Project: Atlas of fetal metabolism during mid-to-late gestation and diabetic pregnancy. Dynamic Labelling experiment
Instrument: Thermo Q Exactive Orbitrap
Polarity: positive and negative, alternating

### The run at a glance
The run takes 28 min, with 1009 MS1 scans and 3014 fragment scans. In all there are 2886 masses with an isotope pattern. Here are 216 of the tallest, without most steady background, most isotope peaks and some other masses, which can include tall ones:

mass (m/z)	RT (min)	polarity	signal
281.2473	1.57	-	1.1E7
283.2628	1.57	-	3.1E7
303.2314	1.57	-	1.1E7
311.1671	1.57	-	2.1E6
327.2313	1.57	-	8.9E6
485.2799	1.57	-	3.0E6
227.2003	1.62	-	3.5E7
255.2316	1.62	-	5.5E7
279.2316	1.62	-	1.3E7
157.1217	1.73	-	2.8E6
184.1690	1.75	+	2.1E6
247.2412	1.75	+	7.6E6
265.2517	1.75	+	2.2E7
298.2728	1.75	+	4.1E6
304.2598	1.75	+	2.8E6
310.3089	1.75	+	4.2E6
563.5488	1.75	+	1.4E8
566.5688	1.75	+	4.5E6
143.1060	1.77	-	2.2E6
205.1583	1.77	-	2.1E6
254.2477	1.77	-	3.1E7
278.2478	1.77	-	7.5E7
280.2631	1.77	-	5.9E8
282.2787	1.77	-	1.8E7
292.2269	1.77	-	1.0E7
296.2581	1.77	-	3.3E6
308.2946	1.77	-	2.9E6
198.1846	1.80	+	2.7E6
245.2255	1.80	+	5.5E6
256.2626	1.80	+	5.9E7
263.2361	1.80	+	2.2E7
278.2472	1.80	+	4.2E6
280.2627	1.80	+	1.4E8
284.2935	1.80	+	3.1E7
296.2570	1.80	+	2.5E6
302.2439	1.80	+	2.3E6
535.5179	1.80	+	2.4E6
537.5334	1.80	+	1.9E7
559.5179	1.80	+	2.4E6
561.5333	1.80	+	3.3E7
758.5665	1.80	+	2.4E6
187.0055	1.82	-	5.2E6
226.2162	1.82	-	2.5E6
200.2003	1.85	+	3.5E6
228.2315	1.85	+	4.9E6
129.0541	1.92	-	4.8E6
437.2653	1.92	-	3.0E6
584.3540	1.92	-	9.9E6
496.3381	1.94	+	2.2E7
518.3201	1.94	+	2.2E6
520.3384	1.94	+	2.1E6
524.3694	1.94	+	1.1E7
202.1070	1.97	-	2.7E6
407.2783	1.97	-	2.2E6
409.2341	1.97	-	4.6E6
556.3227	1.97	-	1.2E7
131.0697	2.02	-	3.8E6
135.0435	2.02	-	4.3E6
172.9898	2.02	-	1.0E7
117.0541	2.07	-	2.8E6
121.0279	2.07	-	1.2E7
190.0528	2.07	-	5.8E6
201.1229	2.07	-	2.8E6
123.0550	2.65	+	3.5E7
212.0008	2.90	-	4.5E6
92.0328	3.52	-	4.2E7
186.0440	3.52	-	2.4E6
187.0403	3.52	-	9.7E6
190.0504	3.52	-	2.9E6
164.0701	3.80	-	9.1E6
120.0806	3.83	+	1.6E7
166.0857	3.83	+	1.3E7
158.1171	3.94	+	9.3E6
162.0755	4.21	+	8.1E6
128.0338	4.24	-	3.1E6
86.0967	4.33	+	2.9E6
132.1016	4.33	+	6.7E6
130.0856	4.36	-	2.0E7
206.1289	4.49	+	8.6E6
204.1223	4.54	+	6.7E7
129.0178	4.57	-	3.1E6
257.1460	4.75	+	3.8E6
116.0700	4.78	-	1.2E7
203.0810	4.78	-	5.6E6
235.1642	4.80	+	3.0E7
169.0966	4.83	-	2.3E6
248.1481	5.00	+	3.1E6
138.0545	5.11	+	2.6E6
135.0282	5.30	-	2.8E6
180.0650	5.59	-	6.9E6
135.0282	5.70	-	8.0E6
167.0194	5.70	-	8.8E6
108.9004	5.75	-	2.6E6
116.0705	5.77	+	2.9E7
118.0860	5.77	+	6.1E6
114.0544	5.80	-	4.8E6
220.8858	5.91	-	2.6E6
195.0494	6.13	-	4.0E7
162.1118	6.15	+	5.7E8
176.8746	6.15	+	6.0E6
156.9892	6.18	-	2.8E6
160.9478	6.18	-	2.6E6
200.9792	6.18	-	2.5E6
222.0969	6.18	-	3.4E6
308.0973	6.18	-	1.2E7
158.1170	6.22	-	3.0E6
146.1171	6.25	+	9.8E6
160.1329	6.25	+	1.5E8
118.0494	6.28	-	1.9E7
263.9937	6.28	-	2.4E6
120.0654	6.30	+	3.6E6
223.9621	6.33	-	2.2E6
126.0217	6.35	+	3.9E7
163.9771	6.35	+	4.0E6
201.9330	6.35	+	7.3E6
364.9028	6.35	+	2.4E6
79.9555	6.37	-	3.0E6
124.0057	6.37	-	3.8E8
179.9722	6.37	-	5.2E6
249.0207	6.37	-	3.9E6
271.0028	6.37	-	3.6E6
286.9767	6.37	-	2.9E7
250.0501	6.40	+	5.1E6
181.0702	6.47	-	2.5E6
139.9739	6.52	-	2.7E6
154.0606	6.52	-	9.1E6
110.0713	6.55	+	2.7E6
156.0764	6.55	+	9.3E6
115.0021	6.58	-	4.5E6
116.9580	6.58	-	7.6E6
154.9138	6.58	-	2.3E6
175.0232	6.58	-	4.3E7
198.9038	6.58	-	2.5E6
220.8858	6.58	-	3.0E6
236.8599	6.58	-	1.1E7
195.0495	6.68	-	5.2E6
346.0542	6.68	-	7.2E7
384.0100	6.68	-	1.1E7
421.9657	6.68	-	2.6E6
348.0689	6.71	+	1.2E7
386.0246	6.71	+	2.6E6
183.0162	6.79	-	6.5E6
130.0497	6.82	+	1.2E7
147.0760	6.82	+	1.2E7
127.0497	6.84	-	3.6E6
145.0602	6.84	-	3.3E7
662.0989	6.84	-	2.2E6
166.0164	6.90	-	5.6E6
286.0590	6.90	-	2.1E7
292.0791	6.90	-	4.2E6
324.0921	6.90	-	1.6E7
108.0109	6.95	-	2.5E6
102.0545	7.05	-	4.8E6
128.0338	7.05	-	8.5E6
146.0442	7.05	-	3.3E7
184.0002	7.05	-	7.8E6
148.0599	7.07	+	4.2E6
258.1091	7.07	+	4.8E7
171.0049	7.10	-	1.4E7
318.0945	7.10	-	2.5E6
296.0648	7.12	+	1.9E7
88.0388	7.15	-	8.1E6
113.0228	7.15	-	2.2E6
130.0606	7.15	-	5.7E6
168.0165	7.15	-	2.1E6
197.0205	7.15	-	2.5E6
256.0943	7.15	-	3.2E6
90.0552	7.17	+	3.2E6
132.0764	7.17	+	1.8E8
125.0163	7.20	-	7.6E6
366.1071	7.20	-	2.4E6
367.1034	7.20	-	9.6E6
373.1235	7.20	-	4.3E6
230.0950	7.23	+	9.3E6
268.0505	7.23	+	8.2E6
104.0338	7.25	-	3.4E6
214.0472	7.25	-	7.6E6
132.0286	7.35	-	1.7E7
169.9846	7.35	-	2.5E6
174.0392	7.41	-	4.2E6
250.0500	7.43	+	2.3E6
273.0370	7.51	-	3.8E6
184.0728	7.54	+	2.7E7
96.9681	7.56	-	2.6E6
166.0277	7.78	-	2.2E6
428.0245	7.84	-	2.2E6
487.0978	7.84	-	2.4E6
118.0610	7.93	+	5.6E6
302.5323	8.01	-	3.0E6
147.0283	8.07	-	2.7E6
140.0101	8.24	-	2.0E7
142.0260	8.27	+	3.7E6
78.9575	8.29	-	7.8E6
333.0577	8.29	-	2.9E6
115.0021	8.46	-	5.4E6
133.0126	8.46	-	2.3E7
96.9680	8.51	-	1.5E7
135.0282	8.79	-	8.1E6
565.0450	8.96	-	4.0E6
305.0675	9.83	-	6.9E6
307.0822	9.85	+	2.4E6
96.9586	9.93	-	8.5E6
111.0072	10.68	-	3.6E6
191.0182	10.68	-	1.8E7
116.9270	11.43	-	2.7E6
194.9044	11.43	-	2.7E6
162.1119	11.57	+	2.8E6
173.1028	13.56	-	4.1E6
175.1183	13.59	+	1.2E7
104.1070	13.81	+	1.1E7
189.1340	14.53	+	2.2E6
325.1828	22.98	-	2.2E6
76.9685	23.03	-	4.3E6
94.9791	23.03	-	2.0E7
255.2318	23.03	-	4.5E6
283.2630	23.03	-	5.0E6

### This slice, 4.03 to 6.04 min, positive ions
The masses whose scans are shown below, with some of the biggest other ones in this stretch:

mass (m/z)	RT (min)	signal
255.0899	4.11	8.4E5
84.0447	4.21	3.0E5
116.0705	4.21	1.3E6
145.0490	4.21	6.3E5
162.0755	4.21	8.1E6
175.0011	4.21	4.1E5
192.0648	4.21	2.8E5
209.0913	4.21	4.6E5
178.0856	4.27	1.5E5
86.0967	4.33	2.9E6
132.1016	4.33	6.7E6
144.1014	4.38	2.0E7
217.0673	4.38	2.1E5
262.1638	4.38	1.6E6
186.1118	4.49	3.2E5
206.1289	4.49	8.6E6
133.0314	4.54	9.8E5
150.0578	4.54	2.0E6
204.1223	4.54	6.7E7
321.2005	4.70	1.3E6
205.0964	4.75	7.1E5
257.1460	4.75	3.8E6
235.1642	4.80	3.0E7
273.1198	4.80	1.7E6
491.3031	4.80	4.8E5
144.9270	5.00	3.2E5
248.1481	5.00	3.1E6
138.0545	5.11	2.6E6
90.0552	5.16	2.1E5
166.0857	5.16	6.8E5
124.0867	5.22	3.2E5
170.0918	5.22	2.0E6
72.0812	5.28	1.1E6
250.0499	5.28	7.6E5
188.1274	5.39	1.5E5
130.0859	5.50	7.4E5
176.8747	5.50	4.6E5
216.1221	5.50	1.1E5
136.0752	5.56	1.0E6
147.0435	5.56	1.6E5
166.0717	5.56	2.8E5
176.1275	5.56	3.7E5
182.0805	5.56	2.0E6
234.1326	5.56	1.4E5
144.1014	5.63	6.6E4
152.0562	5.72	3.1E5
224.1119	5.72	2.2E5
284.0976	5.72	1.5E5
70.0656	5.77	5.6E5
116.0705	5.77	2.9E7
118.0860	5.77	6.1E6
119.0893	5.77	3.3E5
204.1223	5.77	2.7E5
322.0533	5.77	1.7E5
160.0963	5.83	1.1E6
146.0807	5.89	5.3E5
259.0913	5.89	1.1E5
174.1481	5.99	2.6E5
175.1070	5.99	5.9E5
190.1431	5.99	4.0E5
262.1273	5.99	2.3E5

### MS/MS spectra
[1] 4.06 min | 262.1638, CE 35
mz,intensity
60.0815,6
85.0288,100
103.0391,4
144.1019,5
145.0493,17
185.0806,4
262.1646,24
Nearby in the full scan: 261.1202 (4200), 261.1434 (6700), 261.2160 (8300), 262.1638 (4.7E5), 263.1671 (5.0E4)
acylcarnitine; CAR 5:0;O; C12H23NO5; [M+H]+.
Peaks: 60.0815 = C3H10N+ | 85.0288 = C4H5O2+ | 144.1019 = C7H14NO2+ | 145.0493 = C6H9O4+ | 262.1646 = C12H24NO5+ (precursor)

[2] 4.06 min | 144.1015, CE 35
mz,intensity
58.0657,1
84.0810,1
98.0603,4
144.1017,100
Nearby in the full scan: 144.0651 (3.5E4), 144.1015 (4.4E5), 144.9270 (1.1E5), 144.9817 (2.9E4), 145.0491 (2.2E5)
Composition C7H14NO2+; not identified further. Confidence 1.00.
Peaks: 58.0657 = C3H8N+ | 84.0810 = C5H10N+ | 98.0603 = C5H8NO+ | 144.1017 = C7H14NO2+ (precursor)

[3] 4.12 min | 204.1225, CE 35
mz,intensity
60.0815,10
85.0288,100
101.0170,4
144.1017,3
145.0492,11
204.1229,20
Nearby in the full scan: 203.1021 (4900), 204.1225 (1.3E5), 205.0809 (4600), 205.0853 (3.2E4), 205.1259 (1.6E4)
Composition C9H18NO4+; not identified further. Confidence 1.00. Likely class: Carboxylic acids and derivatives.
Peaks: 60.0815 = C3H10N+ | 85.0288 = C4H5O2+ | 145.0492 = C6H9O4+ | 204.1229 = C9H18NO4+ (precursor)

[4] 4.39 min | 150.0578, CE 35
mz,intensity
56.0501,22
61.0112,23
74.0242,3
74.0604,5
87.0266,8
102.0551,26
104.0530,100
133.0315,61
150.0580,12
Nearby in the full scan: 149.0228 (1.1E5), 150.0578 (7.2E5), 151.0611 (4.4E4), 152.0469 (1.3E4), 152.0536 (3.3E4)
Putatively Methionine (C5H11NO2S, [M+H]+): CSCCC(N)C(=O)O. Belongs to Organic acids and derivatives / Carboxylic acids and derivatives.
Peaks: 56.0501 = C3H6N+ | 61.0112 = C2H5S+ | 74.0242 = C2H4NO2+ | 74.0604 = C3H8NO+ | 87.0266 = C4H7S+ | 102.0551 = C4H8NO2+ | 104.0530 = C4H10NS+ | 133.0315 = C5H9O2S+ | 150.0580 = C5H12NO2S+ (precursor)

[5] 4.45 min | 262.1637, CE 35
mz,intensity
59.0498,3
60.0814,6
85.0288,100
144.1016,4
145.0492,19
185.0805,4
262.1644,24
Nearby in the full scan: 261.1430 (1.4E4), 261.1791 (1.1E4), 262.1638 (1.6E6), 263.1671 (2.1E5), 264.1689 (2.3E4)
Level 3: CAR 5:0;O | C12H23NO5 | [M+H]+. The places of the oxygens and of any double bond are not determined.
Peaks: 60.0814 = C3H10N+ | 85.0288 = C4H5O2+ | 144.1016 = C7H14NO2+ | 145.0492 = C6H9O4+ | 262.1644 = C12H24NO5+ (precursor)

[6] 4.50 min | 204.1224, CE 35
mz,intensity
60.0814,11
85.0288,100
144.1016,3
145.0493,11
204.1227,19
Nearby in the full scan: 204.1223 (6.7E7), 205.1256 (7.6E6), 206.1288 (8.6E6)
Composition C9H18NO4+; not identified further. Confidence 1.00. Likely class: Carboxylic acids and derivatives.
Peaks: 60.0814 = C3H10N+ | 85.0288 = C4H5O2+ | 145.0493 = C6H9O4+ | 204.1227 = C9H18NO4+ (precursor)

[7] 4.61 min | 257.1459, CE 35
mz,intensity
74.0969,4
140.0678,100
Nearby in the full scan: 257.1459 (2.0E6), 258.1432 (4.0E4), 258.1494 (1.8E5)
Composition C10H22N2NaO4+; not identified further. Confidence 0.96. Likely class: Carboxylic acids and derivatives.
Peaks: 140.0678 = C5H11NNaO2+

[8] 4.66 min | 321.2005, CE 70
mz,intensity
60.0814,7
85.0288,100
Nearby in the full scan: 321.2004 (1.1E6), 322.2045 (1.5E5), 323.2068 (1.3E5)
Formula C14H28N2O6 ([M+H]+), rings plus double bonds: 2. No structure assigned.
Peaks: 60.0814 = C3H10N+ | 85.0288 = C4H5O2+

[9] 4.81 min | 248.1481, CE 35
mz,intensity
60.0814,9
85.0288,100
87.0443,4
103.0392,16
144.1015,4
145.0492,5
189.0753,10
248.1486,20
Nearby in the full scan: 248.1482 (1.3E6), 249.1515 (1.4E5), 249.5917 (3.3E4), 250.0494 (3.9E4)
[M+H]+ of CAR 4:0;O, C11H21NO5; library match, given at the level the spectrum supports. Only the carbons, unsaturation and extra oxygens of the chain are known. (acylcarnitine).
Peaks: 60.0814 = C3H10N+ | 85.0288 = C4H5O2+ | 103.0392 = C4H7O3+ | 144.1015 = C7H14NO2+ | 189.0753 = C8H13O5+ | 248.1486 = C11H22NO5+ (precursor)

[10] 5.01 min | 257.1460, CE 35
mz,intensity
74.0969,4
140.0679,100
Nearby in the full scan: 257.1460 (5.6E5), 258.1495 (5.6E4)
Composition C10H22N2NaO4+; not identified further. Confidence 0.96. Likely class: Carboxylic acids and derivatives.
Peaks: 140.0679 = C5H11NNaO2+

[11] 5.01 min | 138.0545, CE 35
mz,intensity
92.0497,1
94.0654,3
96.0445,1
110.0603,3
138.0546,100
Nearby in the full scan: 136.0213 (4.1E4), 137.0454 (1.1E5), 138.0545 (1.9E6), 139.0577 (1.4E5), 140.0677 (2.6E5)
Composition C7H8NO2+; not identified further. Confidence 1.00. Likely class: Pyridines and derivatives.
Peaks: 92.0497 = C6H6N+ | 94.0654 = C6H8N+ | 96.0445 = C5H6NO+ | 110.0603 = C6H8NO+ | 138.0546 = C7H8NO2+ (precursor)

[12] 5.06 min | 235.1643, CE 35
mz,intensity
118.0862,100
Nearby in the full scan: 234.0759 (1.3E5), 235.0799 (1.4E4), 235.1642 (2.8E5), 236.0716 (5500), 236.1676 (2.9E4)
This mass peaks at the same time as that of scan 7, and the two masses fit one molecule, C10H22N2O4, as [M+Na]+ there and [M+H]+ here. So this ion is probably C10H23N2O4+.
Peaks: 118.0862 = C5H12NO2+

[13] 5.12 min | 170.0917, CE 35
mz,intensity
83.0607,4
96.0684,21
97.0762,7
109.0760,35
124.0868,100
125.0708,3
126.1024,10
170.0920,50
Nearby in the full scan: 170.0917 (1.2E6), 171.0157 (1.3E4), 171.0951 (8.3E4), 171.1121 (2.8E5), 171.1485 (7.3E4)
Ion C7H12N3O2+, likely [M+H]+ of C7H11N3O2; structure open. Confidence 1.00. Likely class: Carboxylic acids and derivatives.
Peaks: 83.0607 = C4H7N2+ | 97.0762 = C5H9N2+ | 109.0760 = C6H9N2+ | 124.0868 = C6H10N3+ | 126.1024 = C6H12N3+ | 170.0920 = C7H12N3O2+ (precursor)
Ranked candidates for C7H11N3O2 [M+H]+: 3-methylhistidine, Cn1cncc1CC(N)C(=O)O (0.39) | 1-Methyl-L-histidine, Cn1cnc(CC(N)C(=O)O)c1 (0.19) | not listed (0.42)

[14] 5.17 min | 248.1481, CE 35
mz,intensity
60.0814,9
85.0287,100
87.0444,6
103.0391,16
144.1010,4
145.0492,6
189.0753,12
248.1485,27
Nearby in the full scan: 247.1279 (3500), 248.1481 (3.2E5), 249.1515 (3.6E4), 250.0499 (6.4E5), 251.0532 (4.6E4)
Lipid CAR 4:0;O (C11H21NO5, [M+H]+), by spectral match. The places of the oxygens and of any double bond are not determined. Belongs to acylcarnitine.
Peaks: 60.0814 = C3H10N+ | 85.0287 = C4H5O2+ | 103.0391 = C4H7O3+ | 144.1010 = C7H14NO2+ | 189.0753 = C8H13O5+ | 248.1485 = C11H22NO5+ (precursor)

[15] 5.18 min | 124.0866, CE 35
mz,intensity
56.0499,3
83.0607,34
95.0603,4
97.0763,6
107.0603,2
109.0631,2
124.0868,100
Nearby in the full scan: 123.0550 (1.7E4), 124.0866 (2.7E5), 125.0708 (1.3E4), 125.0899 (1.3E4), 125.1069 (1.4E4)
Comes out with scan 13, which has this ion among its fragments, so it may be a piece formed before the scan. Without that clue: Composition C6H10N3+; not identified further. Confidence 1.00.
Peaks: 56.0499 = C3H6N+ | 83.0607 = C4H7N2+ | 95.0603 = C5H7N2+ | 97.0763 = C5H9N2+ | 107.0603 = C6H7N2+ | 124.0868 = C6H10N3+ (precursor)

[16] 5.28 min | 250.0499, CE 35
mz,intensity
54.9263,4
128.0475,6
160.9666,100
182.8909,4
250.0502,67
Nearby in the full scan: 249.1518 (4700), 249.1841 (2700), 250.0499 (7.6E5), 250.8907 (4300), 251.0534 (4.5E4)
Composition C7H17KNO4S+; not identified further. Another ion of the same compound would help confirm this. Confidence 0.98.
Peaks: 128.0475 = C4H11KNO+ | 160.9666 = C3H6KO3S+ | 250.0502 = C7H17KNO4S+ (precursor)

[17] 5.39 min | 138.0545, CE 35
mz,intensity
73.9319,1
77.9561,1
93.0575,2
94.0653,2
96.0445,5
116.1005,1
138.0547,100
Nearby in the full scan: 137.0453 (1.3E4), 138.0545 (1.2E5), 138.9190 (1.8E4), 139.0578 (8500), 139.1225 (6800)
Composition C7H8NO2+; not identified further. Confidence 1.00.
Peaks: 93.0575 = C6H7N+• | 94.0653 = C6H8N+ | 96.0445 = C5H6NO+ | 138.0547 = C7H8NO2+ (precursor)

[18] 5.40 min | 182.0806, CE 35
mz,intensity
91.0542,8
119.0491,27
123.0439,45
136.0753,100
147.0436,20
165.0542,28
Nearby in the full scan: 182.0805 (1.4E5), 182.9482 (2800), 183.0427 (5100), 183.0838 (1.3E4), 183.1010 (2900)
Best structure, with high confidence: Tyrosine, NC(Cc1ccc(O)cc1)C(=O)O (C9H11NO3, [M+H]+). Confidence 0.91. Likely class: Carboxylic acids and derivatives.
Peaks: 91.0542 = C7H7+ benzyl/tropylium | 119.0491 = C8H7O+ | 123.0439 = C7H7O2+ | 136.0753 = C8H10NO+ tyrosine immonium | 147.0436 = C9H7O2+ | 165.0542 = C9H9O3+
Ranked candidates for C9H11NO3 [M+H]+: Tyrosine, NC(Cc1ccc(O)cc1)C(=O)O (0.91) | not listed (0.09)

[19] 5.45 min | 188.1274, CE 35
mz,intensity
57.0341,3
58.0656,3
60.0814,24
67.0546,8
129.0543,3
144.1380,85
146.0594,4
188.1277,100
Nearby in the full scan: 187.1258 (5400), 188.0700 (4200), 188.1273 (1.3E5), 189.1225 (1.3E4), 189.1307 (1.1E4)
Composition C9H18NO3+; not identified further. Confidence 0.99.
Peaks: 60.0814 = C3H10N+ | 67.0546 = C5H7+ | 144.1380 = C8H18NO+ | 188.1277 = C9H18NO3+ (precursor)

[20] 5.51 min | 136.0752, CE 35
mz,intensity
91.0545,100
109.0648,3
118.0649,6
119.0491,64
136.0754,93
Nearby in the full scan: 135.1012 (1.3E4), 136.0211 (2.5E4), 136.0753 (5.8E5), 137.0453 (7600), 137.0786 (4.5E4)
Comes out with scan 18, which has this ion among its fragments, so it may be a piece formed before the scan. Without that clue: Composition C8H10NO+; not identified further. Confidence 1.00.
Peaks: 91.0545 = C7H7+ | 118.0649 = C8H8N+ | 119.0491 = C8H7O+ | 136.0754 = C8H10NO+ (precursor)

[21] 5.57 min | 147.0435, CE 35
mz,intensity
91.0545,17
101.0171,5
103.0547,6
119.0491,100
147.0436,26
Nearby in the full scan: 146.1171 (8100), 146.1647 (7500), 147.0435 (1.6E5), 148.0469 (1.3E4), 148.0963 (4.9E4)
Comes out with scan 18, whose fragments include this mass, so it may be a piece formed before the scan. Without that clue: Composition C9H7O2+; not identified further. Confidence 1.00.
Peaks: 91.0545 = C7H7+ | 103.0547 = C8H7+ | 119.0491 = C8H7O+ | 147.0436 = C9H7O2+ (precursor)

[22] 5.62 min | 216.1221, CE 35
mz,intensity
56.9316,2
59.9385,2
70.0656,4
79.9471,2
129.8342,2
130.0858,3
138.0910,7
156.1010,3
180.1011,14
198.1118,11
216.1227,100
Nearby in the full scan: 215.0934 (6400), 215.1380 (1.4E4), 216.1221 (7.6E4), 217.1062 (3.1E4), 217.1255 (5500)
Ion C10H18NO4+, likely [M+H]+ of C10H17NO4; structure open. Confidence 0.76.
Peaks: 70.0656 = C4H8N+ | 130.0858 = C6H12NO2+ | 138.0910 = C8H12NO+ | 156.1010 = C8H14NO2+ | 180.1011 = C10H14NO2+ | 198.1118 = C10H16NO3+ | 216.1227 = C10H18NO4+ (precursor)

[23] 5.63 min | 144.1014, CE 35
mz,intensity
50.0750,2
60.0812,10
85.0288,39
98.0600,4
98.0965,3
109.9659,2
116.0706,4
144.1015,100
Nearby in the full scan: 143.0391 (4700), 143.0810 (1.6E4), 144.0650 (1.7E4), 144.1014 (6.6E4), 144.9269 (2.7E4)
Composition C7H14NO2+; not identified further. Confidence 0.98.
Peaks: 60.0812 = C3H10N+ | 85.0288 = C4H5O2+ | 98.0600 = C5H8NO+ | 98.0965 = C6H12N+ | 116.0706 = C5H10NO2+ | 144.1015 = C7H14NO2+ (precursor)

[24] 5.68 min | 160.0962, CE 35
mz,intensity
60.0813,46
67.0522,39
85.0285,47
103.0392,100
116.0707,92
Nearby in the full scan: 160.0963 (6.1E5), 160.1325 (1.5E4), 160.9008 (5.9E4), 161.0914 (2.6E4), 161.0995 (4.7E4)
Ion C7H14NO3+, likely [M+H]+ of C7H13NO3; structure open. Confidence 0.73.
Peaks: 60.0813 = C3H10N+ | 85.0285 = C4H5O2+ | 103.0392 = C4H7O3+ | 116.0707 = C5H10NO2+

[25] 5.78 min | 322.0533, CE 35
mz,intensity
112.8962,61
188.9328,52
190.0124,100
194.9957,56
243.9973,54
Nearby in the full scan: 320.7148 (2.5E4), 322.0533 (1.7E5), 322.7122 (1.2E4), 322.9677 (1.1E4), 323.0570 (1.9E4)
Best ion formula, uncertain: C10H13KN5O5+. Another ion of the same compound would help confirm this.

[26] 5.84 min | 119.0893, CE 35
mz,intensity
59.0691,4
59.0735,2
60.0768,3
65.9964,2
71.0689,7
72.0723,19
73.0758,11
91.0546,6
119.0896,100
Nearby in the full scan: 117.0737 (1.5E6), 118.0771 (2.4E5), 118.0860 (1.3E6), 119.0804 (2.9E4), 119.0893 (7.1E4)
Mass differences fit C2H4O2 to 59.0691.

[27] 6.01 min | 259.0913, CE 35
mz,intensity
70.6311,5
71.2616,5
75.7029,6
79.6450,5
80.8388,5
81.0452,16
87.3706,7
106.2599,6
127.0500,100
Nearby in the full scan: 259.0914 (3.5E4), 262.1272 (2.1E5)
Ion C10H15N2O6+, likely [M+H]+ of C10H14N2O6; structure open. Confidence 0.97.
Peaks: 81.0452 = C4H5N2+ | 127.0500 = C5H7N2O2+
Ranked candidates for C10H14N2O6 [M+H]+: Imidazoleacetic acid riboside, O=C(O)Cc1cn(C2OC(CO)C(O)C2O)cn1 (0.45) | not listed (0.55)

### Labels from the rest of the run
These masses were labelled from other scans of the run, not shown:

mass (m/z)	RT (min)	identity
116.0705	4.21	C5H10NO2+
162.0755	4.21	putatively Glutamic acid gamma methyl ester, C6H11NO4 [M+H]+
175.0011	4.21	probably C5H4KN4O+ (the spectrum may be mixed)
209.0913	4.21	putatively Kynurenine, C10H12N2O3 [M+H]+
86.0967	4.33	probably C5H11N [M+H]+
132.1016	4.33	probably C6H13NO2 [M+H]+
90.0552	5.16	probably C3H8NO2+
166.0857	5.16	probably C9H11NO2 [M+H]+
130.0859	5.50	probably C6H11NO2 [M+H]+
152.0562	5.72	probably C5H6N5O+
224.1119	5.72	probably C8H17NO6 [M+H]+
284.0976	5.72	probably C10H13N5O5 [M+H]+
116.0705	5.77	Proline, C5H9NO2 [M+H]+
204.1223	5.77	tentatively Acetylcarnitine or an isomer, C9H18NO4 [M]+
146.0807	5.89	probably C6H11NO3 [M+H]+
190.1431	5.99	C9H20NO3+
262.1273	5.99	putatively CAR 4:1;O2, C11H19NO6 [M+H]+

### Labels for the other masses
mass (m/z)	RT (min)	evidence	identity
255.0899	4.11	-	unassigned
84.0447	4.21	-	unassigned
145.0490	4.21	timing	probably [M+H-NH3]+ of the molecule that gives 162.0755 (putatively Glutamic acid gamma methyl ester)
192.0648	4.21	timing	probably [M+H-NH3]+ of the molecule that gives 209.0913 (putatively Kynurenine)
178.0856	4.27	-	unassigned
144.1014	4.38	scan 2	C7H14NO2+
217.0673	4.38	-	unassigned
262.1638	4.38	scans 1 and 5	CAR 5:0;O, C12H23NO5 [M+H]+
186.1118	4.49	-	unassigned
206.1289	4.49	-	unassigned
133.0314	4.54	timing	probably [M+H-NH3]+ of the molecule that gives 150.0578 (putatively Methionine)
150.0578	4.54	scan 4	putatively Methionine, C5H11NO2S [M+H]+
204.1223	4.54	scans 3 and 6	C9H18NO4+
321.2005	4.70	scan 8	probably C14H28N2O6 [M+H]+
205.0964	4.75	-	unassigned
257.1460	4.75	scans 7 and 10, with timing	probably [M+Na]+ of the molecule that gives 235.1642 (C10H22N2O4)
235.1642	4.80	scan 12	C10H23N2O4+, which with 257.1460, 273.1198 and 491.3031 fits [M+H]+ of C10H22N2O4
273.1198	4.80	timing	probably [M+K]+ of the molecule that gives 235.1642 (C10H22N2O4)
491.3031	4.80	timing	probably [2M+Na]+ of the molecule that gives 235.1642 (C10H22N2O4)
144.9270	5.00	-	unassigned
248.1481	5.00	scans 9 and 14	putatively CAR 4:0;O, C11H21NO5 [M+H]+
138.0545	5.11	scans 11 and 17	C7H8NO2+
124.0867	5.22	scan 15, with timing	C6H10N3+, probably an in-source fragment of the molecule that gives 170.0918 (C7H11N3O2)
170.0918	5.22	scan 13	probably C7H11N3O2 [M+H]+
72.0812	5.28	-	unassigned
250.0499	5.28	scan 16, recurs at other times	probably C7H17KNO4S+ (perhaps background, or a peak's tail)
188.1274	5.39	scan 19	C9H18NO3+
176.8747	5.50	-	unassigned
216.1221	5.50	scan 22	probably C10H17NO4 [M+H]+
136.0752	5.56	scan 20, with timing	C8H10NO+, probably an in-source fragment of the molecule that gives 182.0805 (Tyrosine)
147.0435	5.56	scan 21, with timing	C9H7O2+, probably an in-source fragment of the molecule that gives 182.0805 (Tyrosine)
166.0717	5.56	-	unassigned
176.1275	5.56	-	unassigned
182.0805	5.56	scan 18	Tyrosine, C9H11NO3 [M+H]+
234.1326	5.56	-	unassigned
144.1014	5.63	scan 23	C7H14NO2+
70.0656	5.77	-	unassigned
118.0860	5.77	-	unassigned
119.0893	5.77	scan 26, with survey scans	probably an isotope peak of 118.0860
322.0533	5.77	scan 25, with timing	probably [M+K]+ of the molecule that gives 284.0976 (C10H13N5O5)
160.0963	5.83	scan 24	probably C7H13NO3 [M+H]+
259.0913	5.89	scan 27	probably C10H14N2O6 [M+H]+
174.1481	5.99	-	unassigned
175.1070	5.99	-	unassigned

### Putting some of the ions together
- At 4.21 min, 2 masses probably come from one molecule, putatively Glutamic acid gamma methyl ester (C6H11NO4): 162.0755 [M+H]+ and 145.0490 [M+H-NH3]+.
- At 4.21 min, 2 masses probably come from one molecule, putatively Kynurenine (C10H12N2O3): 209.0913 [M+H]+ and 192.0648 [M+H-NH3]+.
- At 4.54 min, 2 masses probably come from one molecule, putatively Methionine (C5H11NO2S): 150.0578 [M+H]+ and 133.0314 [M+H-NH3]+.
- At 4.80 min, 4 masses probably come from one molecule, C10H22N2O4: 235.1642 [M+H]+, 257.1460 [M+Na]+, 273.1198 [M+K]+ and 491.3031 [2M+Na]+.
- At 5.22 min, 2 masses probably come from one molecule, C7H11N3O2: 170.0918 [M+H]+ and 124.0867 fragment.
- At 5.56 min, 3 masses probably come from one molecule, Tyrosine (C9H11NO3): 182.0805 [M+H]+, 136.0752 fragment and 147.0435 fragment.
- At 5.72 min, 2 masses probably come from one molecule, C10H13N5O5: 284.0976 [M+H]+ and 322.0533 [M+K]+.